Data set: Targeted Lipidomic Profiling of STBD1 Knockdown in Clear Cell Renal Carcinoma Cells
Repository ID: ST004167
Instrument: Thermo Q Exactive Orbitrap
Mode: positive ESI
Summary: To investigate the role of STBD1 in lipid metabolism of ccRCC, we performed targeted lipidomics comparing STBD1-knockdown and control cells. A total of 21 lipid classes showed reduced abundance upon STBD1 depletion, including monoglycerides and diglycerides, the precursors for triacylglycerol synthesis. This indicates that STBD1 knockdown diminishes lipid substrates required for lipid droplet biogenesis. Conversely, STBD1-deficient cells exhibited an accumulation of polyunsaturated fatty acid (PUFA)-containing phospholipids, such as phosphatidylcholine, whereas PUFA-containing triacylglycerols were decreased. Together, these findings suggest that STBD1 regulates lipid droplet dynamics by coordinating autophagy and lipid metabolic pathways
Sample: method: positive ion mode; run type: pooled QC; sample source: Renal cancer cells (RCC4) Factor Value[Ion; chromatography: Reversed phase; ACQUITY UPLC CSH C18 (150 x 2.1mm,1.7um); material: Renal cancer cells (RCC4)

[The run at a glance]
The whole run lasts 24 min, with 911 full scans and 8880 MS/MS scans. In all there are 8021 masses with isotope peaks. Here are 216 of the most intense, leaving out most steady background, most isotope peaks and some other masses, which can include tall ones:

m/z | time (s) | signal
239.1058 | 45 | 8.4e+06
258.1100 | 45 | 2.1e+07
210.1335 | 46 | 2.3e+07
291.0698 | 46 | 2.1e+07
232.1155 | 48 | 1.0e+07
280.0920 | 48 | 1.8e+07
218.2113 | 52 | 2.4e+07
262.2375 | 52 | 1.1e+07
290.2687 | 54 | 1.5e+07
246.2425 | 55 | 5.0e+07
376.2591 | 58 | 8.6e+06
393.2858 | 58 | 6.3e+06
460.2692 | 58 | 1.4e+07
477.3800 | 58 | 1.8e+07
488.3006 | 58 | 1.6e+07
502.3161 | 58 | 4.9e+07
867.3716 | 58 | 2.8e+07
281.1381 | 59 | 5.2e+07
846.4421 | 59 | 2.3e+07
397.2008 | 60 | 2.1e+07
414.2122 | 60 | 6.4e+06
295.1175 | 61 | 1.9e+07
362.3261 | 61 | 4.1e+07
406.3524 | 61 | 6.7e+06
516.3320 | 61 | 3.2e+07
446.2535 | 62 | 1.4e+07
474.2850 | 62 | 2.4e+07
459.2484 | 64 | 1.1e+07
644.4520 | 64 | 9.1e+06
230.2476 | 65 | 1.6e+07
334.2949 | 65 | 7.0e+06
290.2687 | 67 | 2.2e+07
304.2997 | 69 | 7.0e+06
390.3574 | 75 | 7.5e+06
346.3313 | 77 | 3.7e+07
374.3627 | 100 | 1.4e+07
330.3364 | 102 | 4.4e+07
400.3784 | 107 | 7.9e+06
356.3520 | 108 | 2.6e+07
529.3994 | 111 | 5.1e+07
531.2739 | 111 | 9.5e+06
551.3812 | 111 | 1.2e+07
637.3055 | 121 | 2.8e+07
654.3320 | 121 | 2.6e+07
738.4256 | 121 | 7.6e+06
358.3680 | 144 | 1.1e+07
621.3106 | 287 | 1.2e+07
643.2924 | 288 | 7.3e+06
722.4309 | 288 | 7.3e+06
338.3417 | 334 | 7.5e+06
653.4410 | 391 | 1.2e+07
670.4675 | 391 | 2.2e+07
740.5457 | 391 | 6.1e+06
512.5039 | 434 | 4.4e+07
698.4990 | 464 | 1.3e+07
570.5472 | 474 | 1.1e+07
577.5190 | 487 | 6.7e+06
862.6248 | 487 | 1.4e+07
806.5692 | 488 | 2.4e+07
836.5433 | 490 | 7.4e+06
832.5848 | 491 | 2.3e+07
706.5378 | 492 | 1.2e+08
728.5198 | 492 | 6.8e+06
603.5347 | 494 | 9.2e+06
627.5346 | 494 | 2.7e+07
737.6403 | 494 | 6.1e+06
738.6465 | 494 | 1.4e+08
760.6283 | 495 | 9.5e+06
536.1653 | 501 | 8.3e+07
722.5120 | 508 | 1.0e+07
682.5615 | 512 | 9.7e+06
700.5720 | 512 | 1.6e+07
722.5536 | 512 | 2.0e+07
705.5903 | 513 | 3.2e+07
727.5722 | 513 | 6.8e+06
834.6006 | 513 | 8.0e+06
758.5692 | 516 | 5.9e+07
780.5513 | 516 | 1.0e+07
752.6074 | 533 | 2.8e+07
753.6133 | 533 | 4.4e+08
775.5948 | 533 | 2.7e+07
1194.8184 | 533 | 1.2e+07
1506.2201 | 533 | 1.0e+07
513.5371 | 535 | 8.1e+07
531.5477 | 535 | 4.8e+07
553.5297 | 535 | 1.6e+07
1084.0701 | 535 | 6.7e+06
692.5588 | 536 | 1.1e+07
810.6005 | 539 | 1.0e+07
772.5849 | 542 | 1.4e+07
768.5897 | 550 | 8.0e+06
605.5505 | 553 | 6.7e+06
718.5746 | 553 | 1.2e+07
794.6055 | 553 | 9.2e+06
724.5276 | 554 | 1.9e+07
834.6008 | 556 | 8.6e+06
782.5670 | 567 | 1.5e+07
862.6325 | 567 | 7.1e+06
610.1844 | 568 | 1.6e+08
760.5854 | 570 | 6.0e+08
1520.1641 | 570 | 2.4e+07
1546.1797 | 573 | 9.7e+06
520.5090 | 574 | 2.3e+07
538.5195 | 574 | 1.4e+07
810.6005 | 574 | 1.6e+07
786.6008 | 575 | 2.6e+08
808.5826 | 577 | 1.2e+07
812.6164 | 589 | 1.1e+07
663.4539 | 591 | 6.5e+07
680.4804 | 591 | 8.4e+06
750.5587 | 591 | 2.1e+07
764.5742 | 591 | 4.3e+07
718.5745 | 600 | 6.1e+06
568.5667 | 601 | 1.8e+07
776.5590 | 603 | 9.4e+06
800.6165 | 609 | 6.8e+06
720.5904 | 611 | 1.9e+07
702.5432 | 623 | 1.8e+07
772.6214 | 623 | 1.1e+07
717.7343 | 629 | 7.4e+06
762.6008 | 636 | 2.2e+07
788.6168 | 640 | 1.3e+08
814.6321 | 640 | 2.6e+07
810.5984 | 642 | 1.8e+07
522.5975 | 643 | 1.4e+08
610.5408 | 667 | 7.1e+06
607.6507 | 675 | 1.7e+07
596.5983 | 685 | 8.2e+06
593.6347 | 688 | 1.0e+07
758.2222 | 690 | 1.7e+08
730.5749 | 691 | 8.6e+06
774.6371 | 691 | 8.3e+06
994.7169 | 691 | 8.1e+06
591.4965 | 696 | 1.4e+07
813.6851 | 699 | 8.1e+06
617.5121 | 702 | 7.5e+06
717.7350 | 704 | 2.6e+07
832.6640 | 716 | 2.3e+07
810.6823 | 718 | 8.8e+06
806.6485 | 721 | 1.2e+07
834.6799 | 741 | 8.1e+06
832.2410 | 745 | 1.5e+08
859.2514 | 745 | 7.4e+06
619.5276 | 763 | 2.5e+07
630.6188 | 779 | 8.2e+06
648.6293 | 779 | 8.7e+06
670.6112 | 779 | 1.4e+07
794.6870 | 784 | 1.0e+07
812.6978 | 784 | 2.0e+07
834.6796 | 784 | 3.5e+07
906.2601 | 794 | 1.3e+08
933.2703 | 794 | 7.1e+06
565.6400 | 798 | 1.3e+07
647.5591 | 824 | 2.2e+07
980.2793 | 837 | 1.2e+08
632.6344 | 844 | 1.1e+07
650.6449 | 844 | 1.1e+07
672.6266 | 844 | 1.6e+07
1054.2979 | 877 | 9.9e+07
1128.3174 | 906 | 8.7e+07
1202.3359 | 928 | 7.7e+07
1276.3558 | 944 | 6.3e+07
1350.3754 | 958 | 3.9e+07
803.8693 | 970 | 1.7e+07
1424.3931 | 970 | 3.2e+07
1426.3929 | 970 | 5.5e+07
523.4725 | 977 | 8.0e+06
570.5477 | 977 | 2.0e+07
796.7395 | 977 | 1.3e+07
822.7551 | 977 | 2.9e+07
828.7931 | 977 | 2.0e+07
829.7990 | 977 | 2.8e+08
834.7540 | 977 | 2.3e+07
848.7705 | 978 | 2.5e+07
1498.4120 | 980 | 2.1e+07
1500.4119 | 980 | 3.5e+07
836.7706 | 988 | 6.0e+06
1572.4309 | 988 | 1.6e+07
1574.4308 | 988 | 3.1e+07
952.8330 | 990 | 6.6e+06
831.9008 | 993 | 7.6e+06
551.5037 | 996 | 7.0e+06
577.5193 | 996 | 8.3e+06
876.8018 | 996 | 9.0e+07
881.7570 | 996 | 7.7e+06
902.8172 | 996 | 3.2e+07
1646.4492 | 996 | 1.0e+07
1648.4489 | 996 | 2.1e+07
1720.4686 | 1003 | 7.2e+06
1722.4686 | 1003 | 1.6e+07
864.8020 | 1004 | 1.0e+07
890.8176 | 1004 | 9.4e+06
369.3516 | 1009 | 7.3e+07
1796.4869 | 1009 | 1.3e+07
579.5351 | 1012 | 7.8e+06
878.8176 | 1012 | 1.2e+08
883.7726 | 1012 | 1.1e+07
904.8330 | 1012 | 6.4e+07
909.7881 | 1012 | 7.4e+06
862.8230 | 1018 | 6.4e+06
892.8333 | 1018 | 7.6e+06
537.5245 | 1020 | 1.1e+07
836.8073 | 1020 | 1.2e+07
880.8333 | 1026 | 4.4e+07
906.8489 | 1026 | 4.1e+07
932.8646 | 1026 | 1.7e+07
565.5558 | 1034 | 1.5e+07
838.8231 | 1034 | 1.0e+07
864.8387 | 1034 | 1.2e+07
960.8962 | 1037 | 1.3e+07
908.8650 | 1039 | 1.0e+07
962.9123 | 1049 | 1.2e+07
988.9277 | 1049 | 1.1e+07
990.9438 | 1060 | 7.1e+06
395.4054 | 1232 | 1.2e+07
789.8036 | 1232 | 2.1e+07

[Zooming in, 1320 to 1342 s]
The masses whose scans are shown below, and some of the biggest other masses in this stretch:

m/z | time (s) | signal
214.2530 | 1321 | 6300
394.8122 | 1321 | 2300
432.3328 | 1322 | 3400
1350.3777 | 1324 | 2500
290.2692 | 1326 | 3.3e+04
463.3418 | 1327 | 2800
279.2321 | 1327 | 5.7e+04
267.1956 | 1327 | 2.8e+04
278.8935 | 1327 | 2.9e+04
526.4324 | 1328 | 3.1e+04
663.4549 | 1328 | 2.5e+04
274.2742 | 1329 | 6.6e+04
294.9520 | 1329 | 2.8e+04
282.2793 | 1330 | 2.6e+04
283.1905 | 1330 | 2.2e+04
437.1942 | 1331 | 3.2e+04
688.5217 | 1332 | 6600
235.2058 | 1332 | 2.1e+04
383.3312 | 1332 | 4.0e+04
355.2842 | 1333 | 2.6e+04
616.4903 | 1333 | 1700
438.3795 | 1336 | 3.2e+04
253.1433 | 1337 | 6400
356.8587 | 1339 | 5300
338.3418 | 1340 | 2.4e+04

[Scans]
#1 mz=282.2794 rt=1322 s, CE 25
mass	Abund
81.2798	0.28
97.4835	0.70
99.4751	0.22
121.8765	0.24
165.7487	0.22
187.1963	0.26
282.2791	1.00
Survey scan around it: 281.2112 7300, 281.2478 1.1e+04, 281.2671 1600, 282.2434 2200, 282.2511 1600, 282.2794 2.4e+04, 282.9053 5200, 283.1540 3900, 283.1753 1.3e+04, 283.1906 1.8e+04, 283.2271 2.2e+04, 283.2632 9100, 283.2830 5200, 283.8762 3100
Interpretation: Best ion formula, uncertain: C18H36NO+. This scan alone may not settle the call. Much of the strong signal is not assigned to this ion.

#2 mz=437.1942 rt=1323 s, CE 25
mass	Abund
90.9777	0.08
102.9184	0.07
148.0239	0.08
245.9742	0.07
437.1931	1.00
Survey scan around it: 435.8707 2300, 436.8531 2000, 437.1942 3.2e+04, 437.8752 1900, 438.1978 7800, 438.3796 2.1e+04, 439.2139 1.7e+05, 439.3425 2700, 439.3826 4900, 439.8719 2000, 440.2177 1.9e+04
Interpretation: Best ion formula, uncertain: C24H30NaO6+. Another ion of the same compound would help confirm this.

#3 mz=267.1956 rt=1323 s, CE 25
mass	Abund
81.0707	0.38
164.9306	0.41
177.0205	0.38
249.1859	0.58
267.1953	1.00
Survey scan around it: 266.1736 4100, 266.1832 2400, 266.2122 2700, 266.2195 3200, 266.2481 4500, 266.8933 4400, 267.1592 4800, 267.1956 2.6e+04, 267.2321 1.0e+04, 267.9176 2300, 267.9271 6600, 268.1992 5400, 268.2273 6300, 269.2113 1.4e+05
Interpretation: The ion is C16H27O3+.
Possible structures for C16H26O3 [M+H]+ (probability): Malfilanol B, COC(=O)C1=CC2CC(C)(C)CCC(C)(O)C2CC1: 0.24; Ilicic acid, methyl ester, C=C(C(=O)OC)C1CCC2(C)CCCC(C)(O)C2C1: 0.06; CC12OC3(CCCCC3)C(C)(OC13CCCCC3)O2: 0.05; not listed: 0.65

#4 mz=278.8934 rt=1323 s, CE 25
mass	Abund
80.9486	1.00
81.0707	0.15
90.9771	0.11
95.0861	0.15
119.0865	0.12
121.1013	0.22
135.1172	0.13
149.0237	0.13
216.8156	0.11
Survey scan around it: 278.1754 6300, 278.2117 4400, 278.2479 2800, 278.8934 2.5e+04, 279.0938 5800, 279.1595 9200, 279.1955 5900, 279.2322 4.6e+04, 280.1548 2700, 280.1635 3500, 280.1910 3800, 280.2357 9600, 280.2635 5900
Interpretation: Likely inorganic or metal-containing ion. This scan alone may not settle the call. The spectrum may be mixed.

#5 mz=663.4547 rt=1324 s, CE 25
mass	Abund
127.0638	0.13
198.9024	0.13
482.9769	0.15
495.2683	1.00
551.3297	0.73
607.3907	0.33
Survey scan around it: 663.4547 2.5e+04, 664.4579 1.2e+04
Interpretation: Assigned product ions: 551.3297 C34H48O4P+, 495.2683 C30H40O4P+. [M+H]+ of C42H63O4P, probably Tris(2,4-di-tert-butylphenyl)phosphate, CC(C)(C)c1ccc(OP(=O)(Oc2ccc(C(C)(C)C)cc2C(C)(C)C)Oc2ccc(C(C)(C)C)cc2C(C)(C)C)c(C(C)(C)C)c1. Class: Organic phosphoric acids and derivatives.
Possible structures for C42H63O4P [M+H]+ (probability): Tris(2,4-di-tert-butylphenyl)phosphate, CC(C)(C)c1ccc(OP(=O)(Oc2ccc(C(C)(C)C)cc2C(C)(C)C)Oc2ccc(C(C)(C)C)cc2C(C)(C)C)c(C(C)(C)C)c1: 0.78; tris(3,5-ditert-butylphenyl) phosphate, CC(C)(C)c1cc(OP(=O)(Oc2cc(C(C)(C)C)cc(C(C)(C)C)c2)Oc2cc(C(C)(C)C)cc(C(C)(C)C)c2)cc(C(C)(C)C)c1: 0.04; not listed: 0.18

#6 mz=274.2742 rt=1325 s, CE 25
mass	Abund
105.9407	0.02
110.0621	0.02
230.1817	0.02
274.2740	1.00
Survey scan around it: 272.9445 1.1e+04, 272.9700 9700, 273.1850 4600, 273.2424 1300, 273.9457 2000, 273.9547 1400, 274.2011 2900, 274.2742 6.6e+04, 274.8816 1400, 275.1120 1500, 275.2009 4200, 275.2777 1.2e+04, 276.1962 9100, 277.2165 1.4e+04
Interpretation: Best ion formula, uncertain: C16H36NO2+.

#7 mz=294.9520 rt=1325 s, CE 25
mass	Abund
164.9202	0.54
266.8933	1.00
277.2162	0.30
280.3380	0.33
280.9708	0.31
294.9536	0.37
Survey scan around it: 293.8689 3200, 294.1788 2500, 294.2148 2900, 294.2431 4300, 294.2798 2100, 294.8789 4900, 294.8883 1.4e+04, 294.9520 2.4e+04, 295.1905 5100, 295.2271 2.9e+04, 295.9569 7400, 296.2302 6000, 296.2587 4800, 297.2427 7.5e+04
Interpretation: Likely inorganic or metal-containing ion. The spectrum may be mixed.

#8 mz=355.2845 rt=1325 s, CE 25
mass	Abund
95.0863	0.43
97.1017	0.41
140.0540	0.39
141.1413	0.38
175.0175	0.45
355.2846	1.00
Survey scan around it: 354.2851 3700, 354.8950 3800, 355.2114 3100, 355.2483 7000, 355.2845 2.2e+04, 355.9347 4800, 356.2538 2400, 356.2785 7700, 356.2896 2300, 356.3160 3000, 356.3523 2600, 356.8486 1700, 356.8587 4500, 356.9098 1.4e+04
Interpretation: The ion is C21H39O4+. This scan alone may not settle the call.

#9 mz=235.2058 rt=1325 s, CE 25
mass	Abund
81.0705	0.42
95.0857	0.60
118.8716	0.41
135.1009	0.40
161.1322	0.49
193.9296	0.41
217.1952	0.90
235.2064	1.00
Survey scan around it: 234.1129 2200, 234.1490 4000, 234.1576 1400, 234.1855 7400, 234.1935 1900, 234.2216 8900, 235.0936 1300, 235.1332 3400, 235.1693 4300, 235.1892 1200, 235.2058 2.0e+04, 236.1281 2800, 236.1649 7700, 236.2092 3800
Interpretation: Assigned product ions: 217.1952 C16H25+, 95.0857 C7H11+, 81.0705 C6H9+. The ion is C16H27O+.
Possible structures for C16H26O [M+H]+ (probability): 2-butyl-4-prop-2-enyl-1-oxaspiro[4.5]dec-3-ene, C=CCC1=CC(CCCC)OC12CCCCC2: 0.12; C=C1C2CC(CC2C2CCCC(O)C2)C1(C)C: 0.05; 5-butyl-1,8a-dimethyl-2,3,7,8-tetrahydro-1H-naphthalen-2-ol, CCCCC1=CCCC2(C)C1=CCC(O)C2C: 0.05; CC1C(C)C2CC1C1C3CC(C21)C(C)(CO)C3: 0.03; not listed: 0.75

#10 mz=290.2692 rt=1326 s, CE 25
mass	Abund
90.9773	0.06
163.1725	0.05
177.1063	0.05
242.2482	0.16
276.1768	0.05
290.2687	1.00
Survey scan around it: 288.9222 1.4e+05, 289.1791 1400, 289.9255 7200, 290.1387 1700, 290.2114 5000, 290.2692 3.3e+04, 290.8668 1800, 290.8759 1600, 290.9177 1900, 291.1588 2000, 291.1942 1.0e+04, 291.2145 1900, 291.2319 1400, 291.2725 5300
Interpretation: The ion is C16H36NO3+.

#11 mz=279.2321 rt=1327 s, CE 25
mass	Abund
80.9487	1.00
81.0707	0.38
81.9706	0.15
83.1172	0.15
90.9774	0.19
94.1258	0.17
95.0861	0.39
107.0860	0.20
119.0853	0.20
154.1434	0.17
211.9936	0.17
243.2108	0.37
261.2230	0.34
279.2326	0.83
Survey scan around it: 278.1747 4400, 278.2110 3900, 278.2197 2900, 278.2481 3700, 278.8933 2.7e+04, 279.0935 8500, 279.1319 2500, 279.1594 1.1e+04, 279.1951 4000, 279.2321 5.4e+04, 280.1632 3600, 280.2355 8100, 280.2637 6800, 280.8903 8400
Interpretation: Mass differences fit H2O to 261.2230, 2 H2O to 243.2108. The ion is C18H31O2+. This scan alone may not settle the call. The spectrum may be mixed.

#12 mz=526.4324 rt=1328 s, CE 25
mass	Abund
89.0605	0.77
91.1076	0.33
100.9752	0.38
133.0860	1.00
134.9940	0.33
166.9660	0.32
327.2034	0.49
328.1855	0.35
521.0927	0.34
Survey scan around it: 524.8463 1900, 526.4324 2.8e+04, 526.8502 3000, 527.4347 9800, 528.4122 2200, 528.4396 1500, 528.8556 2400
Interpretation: C27H60NO8+; most likely C27H56O8 as [M+NH4]+. No structure assigned. Class: Organooxygen compounds. This scan alone may not settle the call.
Possible structures for C27H56O8 [M+NH4]+ (probability): CCCCCCCCCCCCCOCCOCCOCCOCCOCCOCCOCCO: 0.17; CCCCCCCCCCCC(C)OCCOCCOCCOCCOCCOCCOCCO (in silico): 0.09; not listed: 0.74

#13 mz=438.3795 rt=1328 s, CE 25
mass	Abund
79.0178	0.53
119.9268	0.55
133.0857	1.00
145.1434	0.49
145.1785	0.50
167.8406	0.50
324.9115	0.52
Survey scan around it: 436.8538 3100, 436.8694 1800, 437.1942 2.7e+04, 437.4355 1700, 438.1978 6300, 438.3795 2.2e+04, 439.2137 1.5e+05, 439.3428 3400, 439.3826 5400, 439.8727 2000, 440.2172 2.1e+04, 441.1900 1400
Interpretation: Best ion formula, uncertain: C23H52NO6+. This scan alone may not settle the call.

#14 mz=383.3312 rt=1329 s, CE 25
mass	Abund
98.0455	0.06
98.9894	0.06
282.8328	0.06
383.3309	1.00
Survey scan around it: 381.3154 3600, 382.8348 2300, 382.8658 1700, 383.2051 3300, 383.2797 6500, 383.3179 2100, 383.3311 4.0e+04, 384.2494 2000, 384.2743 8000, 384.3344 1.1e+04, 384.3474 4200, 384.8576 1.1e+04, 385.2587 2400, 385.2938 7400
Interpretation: Best ion formula, uncertain: C27H43O+. This scan alone may not settle the call.

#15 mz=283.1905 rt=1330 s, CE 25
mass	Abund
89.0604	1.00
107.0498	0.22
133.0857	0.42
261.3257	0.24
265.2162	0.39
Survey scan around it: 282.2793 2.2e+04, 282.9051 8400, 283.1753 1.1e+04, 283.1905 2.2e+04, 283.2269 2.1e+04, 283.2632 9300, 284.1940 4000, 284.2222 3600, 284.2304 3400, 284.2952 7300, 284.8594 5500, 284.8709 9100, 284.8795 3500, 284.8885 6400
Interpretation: Best ion formula, uncertain: C16H27O4+. The spectrum may be mixed.
Possible structures for C16H26O4 [M+H]+ (probability): 2-[2-[2-(2-butylphenoxy)ethoxy]ethoxy]ethanol, CCCCc1ccccc1OCCOCCOCCO: 0.12; not listed: 0.88

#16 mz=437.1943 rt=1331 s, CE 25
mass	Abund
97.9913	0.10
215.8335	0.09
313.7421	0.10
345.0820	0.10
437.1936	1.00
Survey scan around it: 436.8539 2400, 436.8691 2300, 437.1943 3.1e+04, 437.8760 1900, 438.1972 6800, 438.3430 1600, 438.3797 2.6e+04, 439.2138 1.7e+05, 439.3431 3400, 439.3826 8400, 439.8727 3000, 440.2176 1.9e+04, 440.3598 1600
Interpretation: Best ion formula, uncertain: C24H30NaO6+. Another ion of the same compound would help confirm this.

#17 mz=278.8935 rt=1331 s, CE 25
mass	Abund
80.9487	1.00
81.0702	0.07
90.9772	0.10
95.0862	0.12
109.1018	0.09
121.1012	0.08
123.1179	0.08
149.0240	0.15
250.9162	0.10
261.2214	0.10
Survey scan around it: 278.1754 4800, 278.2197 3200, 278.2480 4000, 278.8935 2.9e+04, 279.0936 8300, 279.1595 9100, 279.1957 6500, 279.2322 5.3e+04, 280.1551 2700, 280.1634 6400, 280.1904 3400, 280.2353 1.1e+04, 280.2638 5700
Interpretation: Likely inorganic or metal-containing ion. This scan alone may not settle the call. The spectrum may be mixed.

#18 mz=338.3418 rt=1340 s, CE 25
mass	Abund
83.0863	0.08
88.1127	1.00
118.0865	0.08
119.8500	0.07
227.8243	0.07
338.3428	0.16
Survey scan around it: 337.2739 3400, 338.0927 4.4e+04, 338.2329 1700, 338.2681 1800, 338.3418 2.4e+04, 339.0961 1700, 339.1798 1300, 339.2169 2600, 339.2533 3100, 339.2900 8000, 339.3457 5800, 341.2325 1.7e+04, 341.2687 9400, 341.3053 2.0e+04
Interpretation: Fragments: 88.1127 C5H14N+, 83.0863 C6H11+. The ion is C22H44NO+.
Possible structures for C22H43NO [M+H]+ (probability): N-pentylheptadec-9-enamide, CCCCCCCC=CCCCCCCCC(=O)NCCCCC: 0.13; not listed: 0.87

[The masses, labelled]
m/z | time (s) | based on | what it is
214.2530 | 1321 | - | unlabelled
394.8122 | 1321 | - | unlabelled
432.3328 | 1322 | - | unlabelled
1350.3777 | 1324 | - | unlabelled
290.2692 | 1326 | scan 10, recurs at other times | probably C16H36NO3+ (perhaps background, or a peak's tail)
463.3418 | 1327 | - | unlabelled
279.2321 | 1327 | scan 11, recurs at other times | probably C18H31O2+ (the spectrum may be mixed) (perhaps background, or a peak's tail)
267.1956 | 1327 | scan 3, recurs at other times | C16H27O3+ (perhaps background, or a peak's tail)
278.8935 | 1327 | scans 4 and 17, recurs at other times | probably an inorganic or metal-containing ion (perhaps background, or a peak's tail)
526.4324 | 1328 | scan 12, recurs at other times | probably C27H56O8 [M+NH4]+ (perhaps background, or a peak's tail)
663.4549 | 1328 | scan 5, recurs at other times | likely Tris(2,4-di-tert-butylphenyl)phosphate, C42H63O4P [M+H]+, usually a lab contaminant (perhaps background, or a peak's tail)
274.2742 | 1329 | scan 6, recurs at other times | tentatively C16H36NO2+ (perhaps background, or a peak's tail)
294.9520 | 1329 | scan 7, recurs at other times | probably an inorganic or metal-containing ion (perhaps background, or a peak's tail)
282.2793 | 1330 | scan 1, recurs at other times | tentatively C18H36NO+ (the spectrum may be mixed) (perhaps background, or a peak's tail)
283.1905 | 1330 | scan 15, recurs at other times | tentatively C16H27O4+ (the spectrum may be mixed) (perhaps background, or a peak's tail)
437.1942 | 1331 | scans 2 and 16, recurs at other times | tentatively C24H30NaO6+ (perhaps background, or a peak's tail)
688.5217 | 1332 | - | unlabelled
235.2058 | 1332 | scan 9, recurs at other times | C16H27O+ (perhaps background, or a peak's tail)
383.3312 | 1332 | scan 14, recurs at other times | tentatively C27H43O+ (perhaps background, or a peak's tail)
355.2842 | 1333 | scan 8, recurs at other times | probably C21H39O4+ (perhaps background, or a peak's tail)
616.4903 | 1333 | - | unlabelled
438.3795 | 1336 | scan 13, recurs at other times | tentatively C23H52NO6+ (perhaps background, or a peak's tail)
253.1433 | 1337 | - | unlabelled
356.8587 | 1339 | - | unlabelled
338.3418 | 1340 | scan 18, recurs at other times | C22H44NO+ (perhaps background, or a peak's tail)